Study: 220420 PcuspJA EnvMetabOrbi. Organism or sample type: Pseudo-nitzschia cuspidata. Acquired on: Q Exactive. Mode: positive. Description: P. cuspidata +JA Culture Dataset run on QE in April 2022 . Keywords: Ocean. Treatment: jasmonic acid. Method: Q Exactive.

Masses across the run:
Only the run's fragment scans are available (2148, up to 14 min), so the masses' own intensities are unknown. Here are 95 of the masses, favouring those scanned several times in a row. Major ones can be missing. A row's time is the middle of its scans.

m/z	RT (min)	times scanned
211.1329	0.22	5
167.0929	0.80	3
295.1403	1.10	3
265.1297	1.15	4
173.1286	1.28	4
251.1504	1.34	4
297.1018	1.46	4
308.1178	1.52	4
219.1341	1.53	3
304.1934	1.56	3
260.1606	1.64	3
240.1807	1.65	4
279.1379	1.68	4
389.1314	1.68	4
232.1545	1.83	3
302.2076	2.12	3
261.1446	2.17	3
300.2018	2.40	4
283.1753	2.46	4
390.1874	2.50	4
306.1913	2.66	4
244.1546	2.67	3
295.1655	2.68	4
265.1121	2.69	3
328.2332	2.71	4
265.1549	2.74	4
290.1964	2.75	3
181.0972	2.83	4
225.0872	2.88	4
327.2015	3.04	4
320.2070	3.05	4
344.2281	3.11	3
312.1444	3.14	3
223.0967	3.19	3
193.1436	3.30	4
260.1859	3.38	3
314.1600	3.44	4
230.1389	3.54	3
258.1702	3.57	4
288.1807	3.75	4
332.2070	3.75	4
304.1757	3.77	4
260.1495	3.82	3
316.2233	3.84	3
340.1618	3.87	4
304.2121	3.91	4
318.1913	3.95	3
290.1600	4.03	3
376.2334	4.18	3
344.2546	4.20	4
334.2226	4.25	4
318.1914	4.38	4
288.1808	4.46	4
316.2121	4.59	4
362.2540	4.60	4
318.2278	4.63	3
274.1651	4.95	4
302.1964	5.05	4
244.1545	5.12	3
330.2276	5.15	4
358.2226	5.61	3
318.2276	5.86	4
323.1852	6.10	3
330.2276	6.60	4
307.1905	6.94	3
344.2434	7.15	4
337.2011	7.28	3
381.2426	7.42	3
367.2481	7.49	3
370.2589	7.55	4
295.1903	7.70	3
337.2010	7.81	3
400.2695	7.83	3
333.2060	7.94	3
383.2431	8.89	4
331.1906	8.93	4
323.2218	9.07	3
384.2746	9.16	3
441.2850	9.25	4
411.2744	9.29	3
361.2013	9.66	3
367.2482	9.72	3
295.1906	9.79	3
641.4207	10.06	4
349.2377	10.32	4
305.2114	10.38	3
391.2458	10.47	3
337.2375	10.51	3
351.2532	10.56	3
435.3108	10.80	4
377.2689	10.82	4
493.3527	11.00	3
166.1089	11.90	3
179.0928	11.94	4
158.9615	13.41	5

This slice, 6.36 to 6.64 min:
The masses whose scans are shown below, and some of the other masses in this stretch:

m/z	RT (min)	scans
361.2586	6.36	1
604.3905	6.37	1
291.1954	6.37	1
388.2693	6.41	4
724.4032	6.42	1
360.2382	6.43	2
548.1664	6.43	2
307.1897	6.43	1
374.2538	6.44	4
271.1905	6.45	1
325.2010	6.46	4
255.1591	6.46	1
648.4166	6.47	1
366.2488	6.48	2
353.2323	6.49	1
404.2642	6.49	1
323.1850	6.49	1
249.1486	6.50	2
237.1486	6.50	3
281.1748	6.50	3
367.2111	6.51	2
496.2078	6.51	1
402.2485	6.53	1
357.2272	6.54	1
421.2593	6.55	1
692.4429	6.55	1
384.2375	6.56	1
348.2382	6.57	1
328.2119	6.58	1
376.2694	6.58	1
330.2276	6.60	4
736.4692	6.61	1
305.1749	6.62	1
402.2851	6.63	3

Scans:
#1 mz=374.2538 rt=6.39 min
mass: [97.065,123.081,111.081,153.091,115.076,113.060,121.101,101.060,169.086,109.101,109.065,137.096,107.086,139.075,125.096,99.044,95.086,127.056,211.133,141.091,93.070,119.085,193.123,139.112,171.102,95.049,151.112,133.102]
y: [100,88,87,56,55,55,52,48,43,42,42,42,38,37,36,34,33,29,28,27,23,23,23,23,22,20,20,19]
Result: Ion C19H36NO6+, likely [M+NH4]+ of C19H32O6; structure open. Estimated probability 0.93.
Annotated peaks: 93.070 C7H9+; 95.049 C6H7O+; 95.086 C7H11+; 97.065 C6H9O+; 99.044 C5H7O2+; 101.060 C5H9O2+; 107.086 C8H11+; 109.065 C7H9O+; 109.101 C8H13+; 111.081 C7H11O+; 113.060 C6H9O2+; 115.076 C6H11O2+; 119.085 C9H11+; 125.096 C8H13O+; 139.075 C8H11O2+; 139.112 C9H15O+; 141.091 C8H13O2+; 151.112 C10H15O+; 153.091 C9H13O2+; 169.086 C9H13O3+; 171.102 C9H15O3+; 193.123 C12H17O2+; 211.133 C12H19O3+

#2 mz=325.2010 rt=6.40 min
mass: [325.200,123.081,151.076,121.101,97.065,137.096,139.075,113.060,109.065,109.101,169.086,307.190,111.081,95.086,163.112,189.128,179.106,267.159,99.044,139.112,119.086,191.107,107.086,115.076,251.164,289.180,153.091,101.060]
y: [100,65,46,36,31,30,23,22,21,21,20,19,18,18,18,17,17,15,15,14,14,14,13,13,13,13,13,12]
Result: Ion formula C18H29O5+; adduct and structure open. Estimated probability 0.95.
Annotated peaks: 95.086 C7H11+; 97.065 C6H9O+; 99.044 C5H7O2+; 101.060 C5H9O2+; 107.086 C8H11+; 109.065 C7H9O+; 109.101 C8H13+; 111.081 C7H11O+; 113.060 C6H9O2+; 115.076 C6H11O2+; 119.086 C9H11+; 139.075 C8H11O2+; 139.112 C9H15O+; 151.076 C9H11O2+; 153.091 C9H13O2+; 163.112 C11H15O+; 169.086 C9H13O3+; 179.106 C11H15O2+; 189.128 C13H17O+; 191.107 C12H15O2+; 251.164 C15H23O3+ (loss of C3H6O2); 267.159 C15H23O4+ (loss of C3H6O); 289.180 C18H25O3+ (loss of 2 H2O); 307.190 C18H27O4+ (loss of H2O); 325.200 C18H29O5+ precursor

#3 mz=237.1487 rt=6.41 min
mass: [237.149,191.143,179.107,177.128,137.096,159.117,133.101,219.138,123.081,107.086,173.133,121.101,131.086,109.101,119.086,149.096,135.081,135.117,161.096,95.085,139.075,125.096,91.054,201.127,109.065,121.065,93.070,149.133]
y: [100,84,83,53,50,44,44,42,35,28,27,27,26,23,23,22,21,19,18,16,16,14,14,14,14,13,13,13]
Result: Ion formula C14H21O3+; adduct and structure open. Estimated probability 1.00.
Annotated peaks: 91.054 C7H7+; 93.070 C7H9+; 95.085 C7H11+; 107.086 C8H11+; 109.065 C7H9O+; 109.101 C8H13+; 119.086 C9H11+; 121.065 C8H9O+; 125.096 C8H13O+; 131.086 C10H11+; 135.081 C9H11O+; 135.117 C10H15+; 139.075 C8H11O2+ (loss of C6H10O); 149.096 C10H13O+ (loss of C4H8O2); 149.133 C11H17+ (loss of C3H4O3); 159.117 C12H15+ (loss of C2H6O3); 161.096 C11H13O+ (loss of C3H8O2); 173.133 C13H17+ (loss of CH2O2 + H2O); 177.128 C12H17O+ (loss of C2H4O2); 179.107 C11H15O2+ (loss of C3H6O); 191.143 C13H19O+ (loss of CH2O2); 201.127 C14H17O+ (loss of 2 H2O); 219.138 C14H19O2+ (loss of H2O); 237.149 C14H21O3+ precursor

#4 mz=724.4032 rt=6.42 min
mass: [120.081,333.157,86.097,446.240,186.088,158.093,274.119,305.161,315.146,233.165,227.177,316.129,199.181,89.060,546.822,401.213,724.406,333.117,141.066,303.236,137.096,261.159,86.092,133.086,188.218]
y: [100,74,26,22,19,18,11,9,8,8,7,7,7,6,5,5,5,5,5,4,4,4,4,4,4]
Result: Small ions: 158.093 C6H12N3O2+, 120.081 C8H10N+, 89.060 C4H9O2+, 86.097 C5H12N+. Possible markers: 120.081 (phenylalanine immonium), 86.097 (leucine or isoleucine immonium). Formula: undetermined. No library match.

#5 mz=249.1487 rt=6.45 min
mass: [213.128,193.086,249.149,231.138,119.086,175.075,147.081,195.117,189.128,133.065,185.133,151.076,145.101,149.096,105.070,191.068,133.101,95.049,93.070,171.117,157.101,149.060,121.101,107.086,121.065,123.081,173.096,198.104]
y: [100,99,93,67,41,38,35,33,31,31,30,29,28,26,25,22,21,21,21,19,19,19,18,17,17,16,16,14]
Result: Ion formula C15H21O3+; adduct and structure open. Estimated probability 1.00.
Annotated peaks: 93.070 C7H9+; 95.049 C6H7O+; 105.070 C8H9+; 107.086 C8H11+; 119.086 C9H11+; 121.065 C8H9O+; 133.065 C9H9O+; 145.101 C11H13+; 147.081 C10H11O+; 149.060 C9H9O2+; 149.096 C10H13O+; 151.076 C9H11O2+ (loss of C6H10O); 157.101 C12H13+ (loss of C3H8O3); 171.117 C13H15+ (loss of C2H6O3); 173.096 C12H13O+ (loss of C3H8O2); 175.075 C11H11O2+ (loss of C4H10O); 185.133 C14H17+ (loss of CH2O2 + H2O); 189.128 C13H17O+ (loss of C2H4O2); 193.086 C11H13O3+ (loss of C4H8); 195.117 C15H15+ (loss of 3 H2O); 198.104 C14H14O+•; 213.128 C15H17O+ (loss of 2 H2O); 231.138 C15H19O2+ (loss of H2O); 249.149 C15H21O3+ precursor

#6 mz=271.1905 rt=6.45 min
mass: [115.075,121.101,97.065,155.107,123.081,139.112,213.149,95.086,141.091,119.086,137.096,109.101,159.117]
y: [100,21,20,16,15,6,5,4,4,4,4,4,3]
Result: Ion C15H27O4+, likely [M+H]+ of C15H26O4; structure open. Estimated probability 0.84.
Annotated peaks: 95.086 C7H11+; 97.065 C6H9O+; 115.075 C6H11O2+; 139.112 C9H15O+; 141.091 C8H13O2+; 155.107 C9H15O2+; 213.149 C12H21O3+ (loss of C3H6O)

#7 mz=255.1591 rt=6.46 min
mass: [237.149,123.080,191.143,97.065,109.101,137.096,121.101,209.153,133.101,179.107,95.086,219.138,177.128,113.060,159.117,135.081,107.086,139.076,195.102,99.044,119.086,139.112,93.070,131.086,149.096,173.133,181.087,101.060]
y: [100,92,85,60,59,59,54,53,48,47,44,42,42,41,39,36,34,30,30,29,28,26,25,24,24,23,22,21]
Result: Level 3: related to the [M+H-H2O]+ ion of Dihydroartemisinin, CC1CCC2C(C)C(O)OC3OC4(C)CCC1C32OO4, with -C (-12.0000 Da). That gives C14H23O4+. The link is tentative.
Annotated peaks: 93.070 C7H9+; 95.086 C7H11+; 97.065 C6H9O+; 107.086 C8H11+; 109.101 C8H13+; 119.086 C9H11+; 131.086 C10H11+; 135.081 C9H11O+; 139.076 C8H11O2+; 149.096 C10H13O+; 159.117 C12H15+; 173.133 C13H17+; 177.128 C12H17O+ (loss of C2H6O3); 179.107 C11H15O2+ (loss of C3H8O2); 191.143 C13H19O+ (loss of CH2O2 + H2O); 209.153 C13H21O2+ (loss of CH2O2); 219.138 C14H19O2+ (loss of 2 H2O); 237.149 C14H21O3+ (loss of H2O)

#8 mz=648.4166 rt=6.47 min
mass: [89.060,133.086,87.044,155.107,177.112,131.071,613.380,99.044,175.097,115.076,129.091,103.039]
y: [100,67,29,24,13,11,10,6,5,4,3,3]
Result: Ion C29H62NO14+, likely [M+NH4]+ of C29H58O14; structure open. Estimated probability 0.94.
Annotated peaks: 87.044 C4H7O2+; 89.060 C4H9O2+; 99.044 C5H7O2+; 131.071 C6H11O3+; 155.107 C9H15O2+; 175.097 C8H15O4+; 177.112 C8H17O4+; 613.380 C29H57O13+ (loss of H2O + NH3)
Chance of each structure for C29H58O14 [M+NH4]+: C=CCOCCOCCOCCOCCOCCOCCOCCOCCOCCOCCOCCOCCOCCO: 0.50; C=C(C)OCCOCCOCCOCCOCCOCCOCCOCCOCCOCCOCCOCCOCCO (in silico): 0.03; none of these: 0.47

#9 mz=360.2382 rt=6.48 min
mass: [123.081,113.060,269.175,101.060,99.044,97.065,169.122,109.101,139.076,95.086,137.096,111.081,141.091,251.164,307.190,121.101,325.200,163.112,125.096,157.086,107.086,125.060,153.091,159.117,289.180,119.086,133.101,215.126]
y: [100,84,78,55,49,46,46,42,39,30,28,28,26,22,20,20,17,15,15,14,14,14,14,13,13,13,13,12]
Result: Ion C18H34NO6+, likely [M+NH4]+ of C18H30O6; structure open. Estimated probability 0.97.
Annotated peaks: 95.086 C7H11+; 97.065 C6H9O+; 99.044 C5H7O2+; 101.060 C5H9O2+; 107.086 C8H11+; 109.101 C8H13+; 111.081 C7H11O+; 113.060 C6H9O2+; 119.086 C9H11+; 125.060 C7H9O2+; 125.096 C8H13O+; 139.076 C8H11O2+; 141.091 C8H13O2+; 153.091 C9H13O2+; 157.086 C8H13O3+; 159.117 C12H15+; 163.112 C11H15O+; 169.122 C10H17O2+; 251.164 C15H23O3+; 269.175 C15H25O4+ (loss of C3H9NO2); 289.180 C18H25O3+; 307.190 C18H27O4+ (loss of 2 H2O + NH3); 325.200 C18H29O5+ (loss of H2O + NH3)

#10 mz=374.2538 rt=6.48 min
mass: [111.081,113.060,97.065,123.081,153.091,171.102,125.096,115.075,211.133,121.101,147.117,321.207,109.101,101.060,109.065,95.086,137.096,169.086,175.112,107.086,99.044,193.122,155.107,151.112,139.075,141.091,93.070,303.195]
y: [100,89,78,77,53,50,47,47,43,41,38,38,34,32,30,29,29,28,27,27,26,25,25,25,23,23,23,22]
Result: Ion C19H36NO6+, likely [M+NH4]+ of C19H32O6; structure open. Estimated probability 0.91.
Annotated peaks: 93.070 C7H9+; 95.086 C7H11+; 97.065 C6H9O+; 99.044 C5H7O2+; 101.060 C5H9O2+; 107.086 C8H11+; 109.065 C7H9O+; 109.101 C8H13+; 111.081 C7H11O+; 113.060 C6H9O2+; 115.075 C6H11O2+; 125.096 C8H13O+; 139.075 C8H11O2+; 141.091 C8H13O2+; 147.117 C11H15+; 151.112 C10H15O+; 153.091 C9H13O2+; 155.107 C9H15O2+; 169.086 C9H13O3+; 171.102 C9H15O3+; 175.112 C12H15O+; 193.122 C12H17O2+; 211.133 C12H19O3+; 321.207 C19H29O4+ (loss of 2 H2O + NH3)

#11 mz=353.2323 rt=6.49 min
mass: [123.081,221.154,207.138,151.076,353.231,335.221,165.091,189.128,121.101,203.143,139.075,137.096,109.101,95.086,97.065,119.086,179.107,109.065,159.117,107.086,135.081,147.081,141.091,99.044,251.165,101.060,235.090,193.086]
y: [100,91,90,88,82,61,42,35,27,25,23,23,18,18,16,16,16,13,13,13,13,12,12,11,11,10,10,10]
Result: Ion formula C20H33O5+; adduct and structure open. Estimated probability 0.99.
Annotated peaks: 95.086 C7H11+; 97.065 C6H9O+; 99.044 C5H7O2+; 101.060 C5H9O2+; 107.086 C8H11+; 109.065 C7H9O+; 109.101 C8H13+; 119.086 C9H11+; 135.081 C9H11O+; 139.075 C8H11O2+; 141.091 C8H13O2+; 147.081 C10H11O+; 151.076 C9H11O2+; 159.117 C12H15+; 165.091 C10H13O2+; 179.107 C11H15O2+; 189.128 C13H17O+; 193.086 C11H13O3+; 203.143 C14H19O+; 207.138 C13H19O2+; 221.154 C14H21O2+; 251.165 C15H23O3+; 335.221 C20H31O4+ (loss of H2O); 353.231 C20H33O5+ precursor

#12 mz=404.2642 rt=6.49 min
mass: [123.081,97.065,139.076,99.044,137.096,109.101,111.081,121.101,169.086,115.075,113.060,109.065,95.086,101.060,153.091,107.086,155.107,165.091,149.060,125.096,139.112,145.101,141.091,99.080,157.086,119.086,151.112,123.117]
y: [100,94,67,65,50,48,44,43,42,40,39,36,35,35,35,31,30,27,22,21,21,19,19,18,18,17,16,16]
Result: Ion C20H38NO7+, likely [M+NH4]+ of C20H34O7; structure open. Estimated probability 0.92.
Annotated peaks: 95.086 C7H11+; 97.065 C6H9O+; 99.044 C5H7O2+; 99.080 C6H11O+; 101.060 C5H9O2+; 107.086 C8H11+; 109.065 C7H9O+; 109.101 C8H13+; 111.081 C7H11O+; 113.060 C6H9O2+; 115.075 C6H11O2+; 119.086 C9H11+; 123.117 C9H15+; 125.096 C8H13O+; 139.076 C8H11O2+; 139.112 C9H15O+; 141.091 C8H13O2+; 145.101 C11H13+; 149.060 C9H9O2+; 151.112 C10H15O+; 153.091 C9H13O2+; 155.107 C9H15O2+; 157.086 C8H13O3+; 165.091 C10H13O2+; 169.086 C9H13O3+

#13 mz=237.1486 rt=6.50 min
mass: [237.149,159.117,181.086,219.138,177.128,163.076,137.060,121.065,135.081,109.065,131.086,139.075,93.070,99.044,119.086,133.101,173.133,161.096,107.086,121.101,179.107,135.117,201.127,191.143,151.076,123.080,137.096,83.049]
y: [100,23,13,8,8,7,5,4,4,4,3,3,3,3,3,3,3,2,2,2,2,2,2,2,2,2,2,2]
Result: Ion formula C14H21O3+; adduct and structure open. Estimated probability 1.00.
Annotated peaks: 83.049 C5H7O+; 93.070 C7H9+; 99.044 C5H7O2+; 107.086 C8H11+; 109.065 C7H9O+; 119.086 C9H11+; 121.065 C8H9O+; 131.086 C10H11+; 135.081 C9H11O+; 135.117 C10H15+; 137.060 C8H9O2+; 139.075 C8H11O2+ (loss of C6H10O); 151.076 C9H11O2+ (loss of C5H10O); 159.117 C12H15+ (loss of C2H6O3); 161.096 C11H13O+ (loss of C3H8O2); 163.076 C10H11O2+ (loss of C4H10O); 173.133 C13H17+ (loss of CH2O2 + H2O); 177.128 C12H17O+ (loss of C2H4O2); 179.107 C11H15O2+ (loss of C3H6O); 181.086 C10H13O3+ (loss of C4H8); 191.143 C13H19O+ (loss of CH2O2); 201.127 C14H17O+ (loss of 2 H2O); 219.138 C14H19O2+ (loss of H2O); 237.149 C14H21O3+ precursor

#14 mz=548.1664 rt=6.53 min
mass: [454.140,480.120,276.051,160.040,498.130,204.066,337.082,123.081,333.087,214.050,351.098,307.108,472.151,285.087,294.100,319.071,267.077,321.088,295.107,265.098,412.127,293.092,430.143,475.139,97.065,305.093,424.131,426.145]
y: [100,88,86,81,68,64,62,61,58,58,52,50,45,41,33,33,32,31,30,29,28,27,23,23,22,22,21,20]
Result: Ion formula probably C28H26N3O9+. Estimated probability 0.53.
Annotated peaks: 97.065 C6H9O+; 160.040 C9H6NO2+; 204.066 C11H10NO3+; 214.050 C12H8NO3+; 265.098 C16H13N2O2+; 267.077 C15H11N2O3+; 276.051 C13H10NO6+; 285.087 C15H13N2O4+; 293.092 C17H13N2O3+; 294.100 C17H14N2O3+•; 305.093 C18H13N2O3+; 307.108 C18H15N2O3+; 319.071 C18H11N2O4+; 321.088 C18H13N2O4+; 333.087 C19H13N2O4+; 337.082 C18H13N2O5+; 351.098 C19H15N2O5+; 412.127 C21H20N2O7+•; 424.131 C27H20O5+•; 426.145 C25H20N3O4+; 454.140 C26H20N3O5+ (loss of C2H6O4); 472.151 C26H22N3O6+ (loss of C2H4O3); 475.139 C27H23O8+ (loss of CH3N3O); 480.120 C27H18N3O6+; 498.130 C27H20N3O7+

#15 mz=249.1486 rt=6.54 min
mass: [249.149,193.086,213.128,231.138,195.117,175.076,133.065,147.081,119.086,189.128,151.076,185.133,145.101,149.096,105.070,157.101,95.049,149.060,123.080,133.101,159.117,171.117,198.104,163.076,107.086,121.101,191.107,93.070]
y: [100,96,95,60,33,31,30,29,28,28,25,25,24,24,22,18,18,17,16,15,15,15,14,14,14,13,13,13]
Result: Ion formula C15H21O3+; adduct and structure open. Estimated probability 1.00.
Annotated peaks: 93.070 C7H9+; 95.049 C6H7O+; 105.070 C8H9+; 107.086 C8H11+; 119.086 C9H11+; 133.065 C9H9O+; 145.101 C11H13+; 147.081 C10H11O+; 149.060 C9H9O2+; 149.096 C10H13O+; 151.076 C9H11O2+ (loss of C6H10O); 157.101 C12H13+ (loss of C3H8O3); 159.117 C12H15+ (loss of C3H6O3); 163.076 C10H11O2+ (loss of C5H10O); 171.117 C13H15+ (loss of C2H6O3); 175.076 C11H11O2+ (loss of C4H10O); 185.133 C14H17+ (loss of CH2O2 + H2O); 189.128 C13H17O+ (loss of C2H4O2); 191.107 C12H15O2+ (loss of C3H6O); 193.086 C11H13O3+ (loss of C4H8); 195.117 C15H15+ (loss of 3 H2O); 198.104 C14H14O+•; 213.128 C15H17O+ (loss of 2 H2O); 231.138 C15H19O2+ (loss of H2O); 249.149 C15H21O3+ precursor

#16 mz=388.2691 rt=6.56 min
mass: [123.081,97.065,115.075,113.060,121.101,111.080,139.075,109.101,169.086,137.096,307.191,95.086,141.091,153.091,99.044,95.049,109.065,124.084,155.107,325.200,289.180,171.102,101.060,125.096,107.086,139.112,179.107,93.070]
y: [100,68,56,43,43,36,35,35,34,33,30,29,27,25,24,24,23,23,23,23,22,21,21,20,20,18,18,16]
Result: Formula candidates: C20H38NO6+ 0.79. Under C20H38NO6+: assigned ions: 325.200 C18H29O5+, 307.191 C18H27O4+, 289.180 C18H25O3+, 179.107 C11H15O2+, 171.102 C9H15O3+, 169.086 C9H13O3+, 155.107 C9H15O2+, 153.091 C9H13O2+, 141.091 C8H13O2+, 139.112 C9H15O+, 139.075 C8H11O2+, 125.096 C8H13O+, 115.075 C6H11O2+, 113.060 C6H9O2+, 111.080 C7H11O+, 109.101 C8H13+, 109.065 C7H9O+, 107.086 C8H11+, 101.060 C5H9O2+, 99.044 C5H7O2+, 97.065 C6H9O+, 95.086 C7H11+, 95.049 C6H7O+, 93.070 C7H9+. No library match.

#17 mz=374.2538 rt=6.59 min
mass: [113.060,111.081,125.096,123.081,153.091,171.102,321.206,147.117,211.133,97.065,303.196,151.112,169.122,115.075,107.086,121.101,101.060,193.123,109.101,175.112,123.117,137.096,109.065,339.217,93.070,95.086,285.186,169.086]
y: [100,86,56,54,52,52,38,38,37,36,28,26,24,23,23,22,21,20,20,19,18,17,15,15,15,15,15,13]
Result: Ion C19H36NO6+, likely [M+NH4]+ of C19H32O6; structure open. Estimated probability 0.99.
Annotated peaks: 93.070 C7H9+; 95.086 C7H11+; 97.065 C6H9O+; 101.060 C5H9O2+; 107.086 C8H11+; 109.065 C7H9O+; 109.101 C8H13+; 111.081 C7H11O+; 113.060 C6H9O2+; 115.075 C6H11O2+; 123.117 C9H15+; 125.096 C8H13O+; 147.117 C11H15+; 151.112 C10H15O+; 153.091 C9H13O2+; 169.086 C9H13O3+; 169.122 C10H17O2+; 171.102 C9H15O3+; 175.112 C12H15O+; 193.123 C12H17O2+; 211.133 C12H19O3+; 285.186 C19H25O2+; 303.196 C19H27O3+; 321.206 C19H29O4+ (loss of 2 H2O + NH3); 339.217 C19H31O5+ (loss of H2O + NH3)

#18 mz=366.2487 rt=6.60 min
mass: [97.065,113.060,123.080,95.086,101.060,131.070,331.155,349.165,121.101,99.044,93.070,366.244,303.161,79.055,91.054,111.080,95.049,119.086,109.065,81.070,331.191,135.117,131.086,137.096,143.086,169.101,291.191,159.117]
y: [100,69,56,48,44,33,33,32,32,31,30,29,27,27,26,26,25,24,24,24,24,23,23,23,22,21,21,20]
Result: Ion C17H36NO7+, likely [M+NH4]+ of C17H32O7; structure open. Estimated probability 0.94.
Annotated peaks: 79.055 C6H7+; 81.070 C6H9+; 91.054 C7H7+; 93.070 C7H9+; 95.049 C6H7O+; 95.086 C7H11+; 97.065 C6H9O+; 99.044 C5H7O2+; 101.060 C5H9O2+; 109.065 C7H9O+; 111.080 C7H11O+; 113.060 C6H9O2+; 119.086 C9H11+; 131.070 C6H11O3+; 131.086 C10H11+; 135.117 C10H15+; 143.086 C11H11+; 159.117 C12H15+; 169.101 C13H13+

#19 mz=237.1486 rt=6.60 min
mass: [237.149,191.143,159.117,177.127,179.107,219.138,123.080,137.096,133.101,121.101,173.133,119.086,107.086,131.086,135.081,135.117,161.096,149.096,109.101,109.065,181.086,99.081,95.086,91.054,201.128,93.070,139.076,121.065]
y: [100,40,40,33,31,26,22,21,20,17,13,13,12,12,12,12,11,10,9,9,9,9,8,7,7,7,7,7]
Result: Ion C14H21O3+, likely [M+H]+ of C14H20O3; structure open. Estimated probability 0.82.
Annotated peaks: 91.054 C7H7+; 93.070 C7H9+; 95.086 C7H11+; 99.081 C6H11O+; 107.086 C8H11+; 109.065 C7H9O+; 109.101 C8H13+; 119.086 C9H11+; 121.065 C8H9O+; 131.086 C10H11+; 135.081 C9H11O+; 135.117 C10H15+; 139.076 C8H11O2+ (loss of C6H10O); 149.096 C10H13O+ (loss of C4H8O2); 159.117 C12H15+ (loss of C2H6O3); 161.096 C11H13O+ (loss of C3H8O2); 173.133 C13H17+ (loss of CH2O2 + H2O); 177.127 C12H17O+ (loss of C2H4O2); 179.107 C11H15O2+ (loss of C3H6O); 181.086 C10H13O3+ (loss of C4H8); 191.143 C13H19O+ (loss of CH2O2); 201.128 C14H17O+ (loss of 2 H2O); 219.138 C14H19O2+ (loss of H2O); 237.149 C14H21O3+ precursor
Chance of each structure for C14H20O3 [M+H]+: CC(=O)C=C(C)C12OOC(C=C1C)CC2(C)C: 0.09; foedanolide, CCCCC1C(=O)C(C)=C(C)C12CCC(=O)O2: 0.04; none of these: 0.87

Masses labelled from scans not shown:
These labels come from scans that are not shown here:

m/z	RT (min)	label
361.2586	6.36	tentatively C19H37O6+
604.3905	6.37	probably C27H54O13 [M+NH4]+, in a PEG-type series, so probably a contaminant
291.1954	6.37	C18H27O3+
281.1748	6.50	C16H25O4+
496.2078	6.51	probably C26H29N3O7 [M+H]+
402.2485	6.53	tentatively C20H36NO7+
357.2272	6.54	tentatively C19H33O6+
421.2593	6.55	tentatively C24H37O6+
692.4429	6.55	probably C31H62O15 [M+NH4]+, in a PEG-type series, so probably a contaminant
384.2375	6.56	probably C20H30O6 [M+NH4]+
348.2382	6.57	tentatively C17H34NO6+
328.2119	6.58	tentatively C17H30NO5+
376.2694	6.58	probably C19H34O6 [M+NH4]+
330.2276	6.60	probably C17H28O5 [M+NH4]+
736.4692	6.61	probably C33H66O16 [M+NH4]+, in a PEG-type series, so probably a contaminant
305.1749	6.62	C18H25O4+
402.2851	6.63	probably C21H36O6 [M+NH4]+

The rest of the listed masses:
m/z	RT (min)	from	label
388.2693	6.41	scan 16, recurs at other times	unassigned (perhaps background, or a peak's tail)
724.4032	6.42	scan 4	unassigned
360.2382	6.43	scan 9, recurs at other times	probably C18H30O6 [M+NH4]+ (perhaps background, or a peak's tail)
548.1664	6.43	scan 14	tentatively C28H26N3O9+
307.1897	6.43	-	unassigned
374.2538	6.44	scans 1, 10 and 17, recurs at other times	probably C19H32O6 [M+NH4]+ (perhaps background, or a peak's tail)
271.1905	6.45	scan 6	probably C15H26O4 [M+H]+
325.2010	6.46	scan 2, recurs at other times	C18H29O5+ (perhaps background, or a peak's tail)
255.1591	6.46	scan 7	C14H23O4+
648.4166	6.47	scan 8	probably C29H58O14 [M+NH4]+, in a PEG-type series, so probably a contaminant
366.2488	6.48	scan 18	probably C17H32O7 [M+NH4]+
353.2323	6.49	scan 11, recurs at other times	C20H33O5+ (perhaps background, or a peak's tail)
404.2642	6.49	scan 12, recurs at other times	probably C20H34O7 [M+NH4]+ (perhaps background, or a peak's tail)
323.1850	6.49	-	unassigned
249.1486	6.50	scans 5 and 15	C15H21O3+
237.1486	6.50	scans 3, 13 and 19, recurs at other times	probably C14H20O3 [M+H]+ (perhaps background, or a peak's tail)
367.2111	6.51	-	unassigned